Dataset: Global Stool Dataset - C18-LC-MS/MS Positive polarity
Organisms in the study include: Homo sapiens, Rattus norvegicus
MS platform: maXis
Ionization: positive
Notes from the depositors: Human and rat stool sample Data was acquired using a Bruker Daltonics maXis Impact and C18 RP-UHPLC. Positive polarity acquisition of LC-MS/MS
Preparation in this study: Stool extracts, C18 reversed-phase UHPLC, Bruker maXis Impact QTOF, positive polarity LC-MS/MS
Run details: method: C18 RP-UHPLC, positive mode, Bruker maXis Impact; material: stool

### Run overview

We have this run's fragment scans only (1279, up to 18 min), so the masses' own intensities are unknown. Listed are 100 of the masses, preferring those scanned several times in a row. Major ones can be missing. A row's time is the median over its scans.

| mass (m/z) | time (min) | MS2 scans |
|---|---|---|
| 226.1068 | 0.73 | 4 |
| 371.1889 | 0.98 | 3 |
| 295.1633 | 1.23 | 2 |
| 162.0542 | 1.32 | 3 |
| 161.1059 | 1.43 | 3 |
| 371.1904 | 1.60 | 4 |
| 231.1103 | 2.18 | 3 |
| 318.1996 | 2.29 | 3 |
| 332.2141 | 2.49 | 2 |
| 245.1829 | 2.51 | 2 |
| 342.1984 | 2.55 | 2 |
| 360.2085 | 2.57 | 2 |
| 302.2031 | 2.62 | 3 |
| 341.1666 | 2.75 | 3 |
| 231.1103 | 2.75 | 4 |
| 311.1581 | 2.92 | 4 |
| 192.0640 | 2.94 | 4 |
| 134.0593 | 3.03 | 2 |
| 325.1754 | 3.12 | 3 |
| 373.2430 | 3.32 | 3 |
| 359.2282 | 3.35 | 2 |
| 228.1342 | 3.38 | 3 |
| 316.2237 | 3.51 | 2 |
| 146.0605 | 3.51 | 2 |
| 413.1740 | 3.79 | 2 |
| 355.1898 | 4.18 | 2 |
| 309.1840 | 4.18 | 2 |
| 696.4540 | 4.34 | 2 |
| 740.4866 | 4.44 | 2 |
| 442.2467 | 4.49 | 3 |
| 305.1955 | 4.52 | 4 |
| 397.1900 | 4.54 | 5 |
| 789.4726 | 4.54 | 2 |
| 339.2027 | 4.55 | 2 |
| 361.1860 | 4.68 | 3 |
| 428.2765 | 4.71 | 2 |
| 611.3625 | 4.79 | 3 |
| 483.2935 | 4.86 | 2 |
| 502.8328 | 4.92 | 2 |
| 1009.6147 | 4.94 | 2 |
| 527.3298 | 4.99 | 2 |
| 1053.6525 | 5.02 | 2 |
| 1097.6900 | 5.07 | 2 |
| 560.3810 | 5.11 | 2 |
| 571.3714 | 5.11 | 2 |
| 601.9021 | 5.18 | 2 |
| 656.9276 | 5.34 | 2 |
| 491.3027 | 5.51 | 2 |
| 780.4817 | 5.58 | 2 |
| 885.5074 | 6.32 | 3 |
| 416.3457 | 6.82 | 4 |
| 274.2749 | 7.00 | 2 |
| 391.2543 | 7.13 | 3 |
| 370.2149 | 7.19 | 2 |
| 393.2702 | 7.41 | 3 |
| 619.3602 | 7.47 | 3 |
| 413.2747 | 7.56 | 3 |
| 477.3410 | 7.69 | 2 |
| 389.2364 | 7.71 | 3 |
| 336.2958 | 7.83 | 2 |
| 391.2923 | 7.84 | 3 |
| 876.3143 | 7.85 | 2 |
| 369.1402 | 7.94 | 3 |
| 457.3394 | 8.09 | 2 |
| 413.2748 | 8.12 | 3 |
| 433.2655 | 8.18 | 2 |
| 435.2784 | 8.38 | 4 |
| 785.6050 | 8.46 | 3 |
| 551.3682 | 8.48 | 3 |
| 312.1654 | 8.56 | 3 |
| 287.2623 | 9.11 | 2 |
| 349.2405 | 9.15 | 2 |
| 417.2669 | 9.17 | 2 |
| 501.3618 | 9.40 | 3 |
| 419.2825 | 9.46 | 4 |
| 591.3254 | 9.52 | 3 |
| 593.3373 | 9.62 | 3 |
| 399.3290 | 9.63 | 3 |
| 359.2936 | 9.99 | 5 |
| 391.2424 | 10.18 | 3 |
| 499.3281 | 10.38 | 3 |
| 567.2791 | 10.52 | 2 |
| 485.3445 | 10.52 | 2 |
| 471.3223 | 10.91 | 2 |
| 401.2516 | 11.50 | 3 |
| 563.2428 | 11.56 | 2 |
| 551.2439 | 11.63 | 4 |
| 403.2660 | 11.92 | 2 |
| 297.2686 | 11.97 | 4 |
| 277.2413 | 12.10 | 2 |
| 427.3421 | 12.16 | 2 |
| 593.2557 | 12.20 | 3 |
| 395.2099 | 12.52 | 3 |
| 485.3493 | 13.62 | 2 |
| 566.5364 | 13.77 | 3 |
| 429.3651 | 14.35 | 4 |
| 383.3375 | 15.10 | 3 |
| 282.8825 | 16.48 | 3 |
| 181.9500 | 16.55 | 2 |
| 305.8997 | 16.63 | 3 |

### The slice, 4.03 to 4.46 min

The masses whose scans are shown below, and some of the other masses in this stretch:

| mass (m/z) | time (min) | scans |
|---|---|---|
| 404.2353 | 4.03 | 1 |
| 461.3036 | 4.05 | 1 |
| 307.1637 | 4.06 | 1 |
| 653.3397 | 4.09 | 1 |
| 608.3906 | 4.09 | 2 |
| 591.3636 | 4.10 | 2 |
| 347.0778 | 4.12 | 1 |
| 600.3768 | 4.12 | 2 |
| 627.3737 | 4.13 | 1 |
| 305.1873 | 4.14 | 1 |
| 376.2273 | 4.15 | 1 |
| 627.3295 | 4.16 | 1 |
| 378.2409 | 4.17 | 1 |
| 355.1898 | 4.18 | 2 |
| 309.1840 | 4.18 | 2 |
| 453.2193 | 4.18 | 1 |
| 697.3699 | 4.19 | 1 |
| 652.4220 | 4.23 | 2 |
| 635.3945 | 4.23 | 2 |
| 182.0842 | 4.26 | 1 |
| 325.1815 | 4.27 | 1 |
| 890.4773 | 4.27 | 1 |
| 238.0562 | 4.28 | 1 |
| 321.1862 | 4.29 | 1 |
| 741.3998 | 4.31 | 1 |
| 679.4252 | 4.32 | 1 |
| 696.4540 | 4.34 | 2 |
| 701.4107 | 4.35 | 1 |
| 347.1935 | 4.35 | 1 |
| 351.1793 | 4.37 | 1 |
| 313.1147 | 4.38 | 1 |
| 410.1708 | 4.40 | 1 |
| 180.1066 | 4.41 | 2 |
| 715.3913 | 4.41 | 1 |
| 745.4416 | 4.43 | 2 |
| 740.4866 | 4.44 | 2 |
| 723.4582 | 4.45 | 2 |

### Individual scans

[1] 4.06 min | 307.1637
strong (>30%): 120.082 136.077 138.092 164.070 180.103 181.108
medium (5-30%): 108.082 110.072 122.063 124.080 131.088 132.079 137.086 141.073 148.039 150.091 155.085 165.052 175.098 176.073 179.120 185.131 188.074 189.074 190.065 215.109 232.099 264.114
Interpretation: Best ion formula, uncertain: C16H23N2O4+. This scan alone may not settle the call. Confidence 0.78.
Fragment ions: 190.065: C14H8N+; 185.131: C14H17+ (loss of C2H6N2O4); 164.070: C9H10NO2+ (loss of C7H13NO2); 155.085: C12H11+ (loss of C4H12N2O4); 150.091: C9H12NO+ (loss of C7H11NO3); 148.039: C8H6NO2+ (loss of C8H17NO2); 138.092: C8H12NO+ (loss of C8H11NO3); 136.077: C8H10NO+ (loss of C8H13NO3); 132.079: C9H10N+ (loss of C7H13NO4); 120.082: C8H10N+ (loss of C8H13NO4)

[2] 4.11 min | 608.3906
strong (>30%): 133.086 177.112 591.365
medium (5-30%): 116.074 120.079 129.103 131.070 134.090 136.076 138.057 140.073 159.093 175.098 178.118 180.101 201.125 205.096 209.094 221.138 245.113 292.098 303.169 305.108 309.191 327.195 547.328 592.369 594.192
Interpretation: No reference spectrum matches. Candidate ion formulas, none certain: C32H54N3O8+ 0.50. If C32H54N3O8+: fragments: 591.365 C32H51N2O8+, 547.328 C31H47O8+, 327.195 C21H27O3+, 309.191 C14H29O7+, 305.108 C22H13N2+, 303.169 C17H23N2O3+, 245.113 C10H17N2O5+, 205.096 C11H13N2O2+, 180.101 C10H14NO2+, 159.093 C10H11N2+, 136.076 C8H10NO+, 131.070 C6H11O3+, 129.103 C6H13N2O+, 120.079 C8H10N+. Neutral losses: NH3 to 591.365.

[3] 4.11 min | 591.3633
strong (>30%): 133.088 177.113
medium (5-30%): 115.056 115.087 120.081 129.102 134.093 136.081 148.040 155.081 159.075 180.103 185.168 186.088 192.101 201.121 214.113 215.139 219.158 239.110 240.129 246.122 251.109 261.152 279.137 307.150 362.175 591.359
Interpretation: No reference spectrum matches. No formula scored well. By mass alone: 120.081 C8H10N+, 115.087 C5H11N2O+.

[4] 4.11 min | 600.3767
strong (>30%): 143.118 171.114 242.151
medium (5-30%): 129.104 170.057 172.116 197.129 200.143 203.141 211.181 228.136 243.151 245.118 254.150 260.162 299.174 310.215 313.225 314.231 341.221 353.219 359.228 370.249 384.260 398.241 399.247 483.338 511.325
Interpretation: C27H50N7O8+; most likely C27H49N7O8 as [M+H]+. No structure assigned. Confidence 0.90.
Fragment ions: 511.325: C24H43N6O6+ (loss of C3H7NO2); 398.241: C18H32N5O5+; 359.228: C16H31N4O5+; 353.219: C17H29N4O4+; 310.215: C21H28NO+; 299.174: C18H23N2O2+; 254.150: C12H20N3O3+; 211.181: C12H23N2O+; 200.143: C14H18N+; 197.129: C10H17N2O2+; 171.114: C8H15N2O2+; 143.118: C7H15N2O+

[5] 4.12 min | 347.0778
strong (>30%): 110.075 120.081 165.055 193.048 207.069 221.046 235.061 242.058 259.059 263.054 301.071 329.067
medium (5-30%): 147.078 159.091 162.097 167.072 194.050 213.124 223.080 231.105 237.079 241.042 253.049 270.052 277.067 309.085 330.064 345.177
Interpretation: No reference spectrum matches. No formula scored well. Neutral losses: H2O to 329.067, CH2O2 to 301.071. By mass alone: 120.081 C8H10N+. Often a marker: 120.081 (phenylalanine immonium); isomers are possible.

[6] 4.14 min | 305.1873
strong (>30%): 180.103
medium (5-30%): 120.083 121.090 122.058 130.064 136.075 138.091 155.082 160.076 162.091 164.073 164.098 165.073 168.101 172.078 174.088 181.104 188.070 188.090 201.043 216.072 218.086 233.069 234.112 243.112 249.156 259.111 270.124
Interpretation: Best ion formula, uncertain: C17H25N2O3+. This scan alone may not settle the call.

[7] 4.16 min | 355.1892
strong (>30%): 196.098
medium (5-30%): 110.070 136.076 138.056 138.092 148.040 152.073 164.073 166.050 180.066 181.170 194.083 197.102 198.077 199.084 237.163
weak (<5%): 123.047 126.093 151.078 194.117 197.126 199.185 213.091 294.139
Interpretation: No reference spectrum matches. No formula scored well. By mass alone: 138.092 C8H12NO+, 136.076 C8H10NO+.

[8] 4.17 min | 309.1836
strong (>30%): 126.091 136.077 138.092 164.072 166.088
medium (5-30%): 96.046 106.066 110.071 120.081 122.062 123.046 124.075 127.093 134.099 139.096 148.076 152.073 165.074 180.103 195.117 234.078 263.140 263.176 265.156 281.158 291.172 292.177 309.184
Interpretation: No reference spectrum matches. No formula scored well. Neutral losses: H2O to 291.172. By mass alone: 138.092 C8H12NO+, 120.081 C8H10N+, 106.066 C7H8N+, 96.046 C5H6NO+. Often a marker: 120.081 (phenylalanine immonium); isomers are possible.

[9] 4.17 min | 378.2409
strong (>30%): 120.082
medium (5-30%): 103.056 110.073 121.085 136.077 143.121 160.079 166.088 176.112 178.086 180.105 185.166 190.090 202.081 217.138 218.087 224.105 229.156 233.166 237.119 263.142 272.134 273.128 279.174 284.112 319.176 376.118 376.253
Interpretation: Composition C20H32N3O4+; not identified further. This scan alone may not settle the call.

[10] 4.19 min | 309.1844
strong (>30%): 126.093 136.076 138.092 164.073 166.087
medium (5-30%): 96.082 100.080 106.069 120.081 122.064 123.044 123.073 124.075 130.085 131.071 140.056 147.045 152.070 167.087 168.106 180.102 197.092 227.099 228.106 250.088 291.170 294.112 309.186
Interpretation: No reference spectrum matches. Candidate ion formulas, none certain: C13H29N2O4S+ 0.12. By mass alone: 120.081 C8H10N+.

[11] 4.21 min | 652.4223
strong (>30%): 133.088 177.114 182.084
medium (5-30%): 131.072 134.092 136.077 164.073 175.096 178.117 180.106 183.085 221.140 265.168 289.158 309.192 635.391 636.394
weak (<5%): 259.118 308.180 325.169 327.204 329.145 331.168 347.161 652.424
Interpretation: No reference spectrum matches. No formula scored well. Neutral losses: NH3 to 635.391. By mass alone: 136.077 C8H10NO+.

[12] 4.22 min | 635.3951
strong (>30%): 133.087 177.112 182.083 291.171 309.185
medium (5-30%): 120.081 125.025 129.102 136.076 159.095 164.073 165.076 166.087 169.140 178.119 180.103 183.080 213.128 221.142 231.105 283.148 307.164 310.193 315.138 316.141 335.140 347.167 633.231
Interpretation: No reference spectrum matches. No formula scored well. By mass alone: 136.076 C8H10NO+, 120.081 C8H10N+.

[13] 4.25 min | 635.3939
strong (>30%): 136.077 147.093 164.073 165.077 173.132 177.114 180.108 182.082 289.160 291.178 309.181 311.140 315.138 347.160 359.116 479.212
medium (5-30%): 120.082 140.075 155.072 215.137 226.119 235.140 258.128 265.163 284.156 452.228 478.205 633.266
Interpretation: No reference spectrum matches. No formula scored well. By mass alone: 173.132 C13H17+, 120.082 C8H10N+. Often a marker: 120.082 (phenylalanine immonium); isomers are possible.

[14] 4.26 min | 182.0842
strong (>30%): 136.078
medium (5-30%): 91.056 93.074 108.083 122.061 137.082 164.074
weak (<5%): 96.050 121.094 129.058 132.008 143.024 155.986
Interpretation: Best ion formula, uncertain: C6H16NO3S+. Confidence 0.63.
Fragment ions: 164.074: C6H14NO2S+ (loss of H2O); 136.078: C5H14NOS+ (loss of CH2O2)

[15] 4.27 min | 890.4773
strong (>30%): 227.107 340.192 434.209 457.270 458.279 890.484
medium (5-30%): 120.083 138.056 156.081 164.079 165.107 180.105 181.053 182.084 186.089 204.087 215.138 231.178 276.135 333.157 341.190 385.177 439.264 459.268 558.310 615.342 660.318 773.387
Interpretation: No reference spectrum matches. No formula scored well. By mass alone: 156.081 C11H10N+, 138.056 C7H8NO2+.

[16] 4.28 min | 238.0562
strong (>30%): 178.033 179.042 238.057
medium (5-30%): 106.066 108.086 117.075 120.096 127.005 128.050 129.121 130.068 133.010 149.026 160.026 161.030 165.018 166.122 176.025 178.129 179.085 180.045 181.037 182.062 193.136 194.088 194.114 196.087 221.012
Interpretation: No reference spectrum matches. No formula scored well. Neutral losses: C2H4O2 to 178.033.

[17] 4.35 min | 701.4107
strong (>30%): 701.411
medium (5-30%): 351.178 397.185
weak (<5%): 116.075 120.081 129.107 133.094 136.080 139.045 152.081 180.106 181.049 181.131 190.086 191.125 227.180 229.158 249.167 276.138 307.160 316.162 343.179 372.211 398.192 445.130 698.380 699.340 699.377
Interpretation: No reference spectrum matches. No formula scored well. By mass alone: 120.081 C8H10N+.

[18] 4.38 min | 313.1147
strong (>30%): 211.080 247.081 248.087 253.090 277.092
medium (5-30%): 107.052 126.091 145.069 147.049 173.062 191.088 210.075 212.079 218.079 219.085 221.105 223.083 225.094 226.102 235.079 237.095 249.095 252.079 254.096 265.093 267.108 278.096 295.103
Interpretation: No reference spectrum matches. No formula scored well. Neutral losses: H2O to 295.103, 2 H2O to 277.092, CH2O2 to 267.108.

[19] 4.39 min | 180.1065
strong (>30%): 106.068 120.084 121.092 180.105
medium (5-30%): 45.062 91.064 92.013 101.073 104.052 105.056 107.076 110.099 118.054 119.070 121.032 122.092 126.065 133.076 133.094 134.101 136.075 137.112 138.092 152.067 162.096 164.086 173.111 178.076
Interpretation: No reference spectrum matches. No formula scored well. Neutral losses: H2O to 162.096, CH2O2 to 134.101, C2H4O2 to 120.084.

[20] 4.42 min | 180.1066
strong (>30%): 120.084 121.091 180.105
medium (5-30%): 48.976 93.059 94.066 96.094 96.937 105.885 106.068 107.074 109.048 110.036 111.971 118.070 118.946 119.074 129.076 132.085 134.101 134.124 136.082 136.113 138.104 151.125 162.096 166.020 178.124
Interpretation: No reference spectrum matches. No formula scored well. Neutral losses: H2O to 162.096, CH2O2 to 134.101, C2H4O2 to 120.084.

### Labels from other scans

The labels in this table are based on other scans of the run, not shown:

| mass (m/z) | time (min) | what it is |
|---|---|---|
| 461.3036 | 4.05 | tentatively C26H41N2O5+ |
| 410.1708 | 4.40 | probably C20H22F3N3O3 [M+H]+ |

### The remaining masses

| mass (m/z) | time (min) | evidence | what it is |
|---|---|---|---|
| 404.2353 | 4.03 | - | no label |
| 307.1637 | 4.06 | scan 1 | tentatively C16H23N2O4+ |
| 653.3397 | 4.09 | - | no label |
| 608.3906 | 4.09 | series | likely a PEG-type polymer or detergent, one of a series 44.026 Da apart in neutral mass |
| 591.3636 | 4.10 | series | likely a PEG-type polymer or detergent, one of a series 44.026 Da apart in neutral mass |
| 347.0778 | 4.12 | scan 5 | no label |
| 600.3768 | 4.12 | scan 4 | probably C27H49N7O8 [M+H]+ |
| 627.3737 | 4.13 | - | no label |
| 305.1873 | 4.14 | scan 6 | tentatively C17H25N2O3+ |
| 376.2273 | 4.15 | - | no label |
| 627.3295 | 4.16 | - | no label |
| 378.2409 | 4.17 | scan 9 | probably C20H32N3O4+ |
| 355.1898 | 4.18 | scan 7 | no label |
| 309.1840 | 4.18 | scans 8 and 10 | no label |
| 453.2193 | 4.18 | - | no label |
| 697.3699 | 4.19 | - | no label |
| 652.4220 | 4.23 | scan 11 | no label |
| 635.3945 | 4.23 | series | likely a PEG-type polymer or detergent, one of a series 44.026 Da apart in neutral mass |
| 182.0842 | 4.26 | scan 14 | tentatively C6H16NO3S+ |
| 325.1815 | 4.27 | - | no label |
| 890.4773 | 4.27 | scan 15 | no label |
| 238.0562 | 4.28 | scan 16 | no label |
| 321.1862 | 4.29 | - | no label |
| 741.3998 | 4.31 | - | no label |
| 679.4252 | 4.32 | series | likely a PEG-type polymer or detergent, one of a series 44.026 Da apart in neutral mass |
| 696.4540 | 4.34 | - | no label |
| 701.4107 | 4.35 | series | likely a PEG-type polymer or detergent, one of a series 44.026 Da apart in neutral mass |
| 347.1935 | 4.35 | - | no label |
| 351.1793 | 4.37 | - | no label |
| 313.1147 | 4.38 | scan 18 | no label |
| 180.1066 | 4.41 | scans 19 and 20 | no label |
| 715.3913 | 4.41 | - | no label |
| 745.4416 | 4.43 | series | likely a PEG-type polymer or detergent, one of a series 44.026 Da apart in neutral mass |
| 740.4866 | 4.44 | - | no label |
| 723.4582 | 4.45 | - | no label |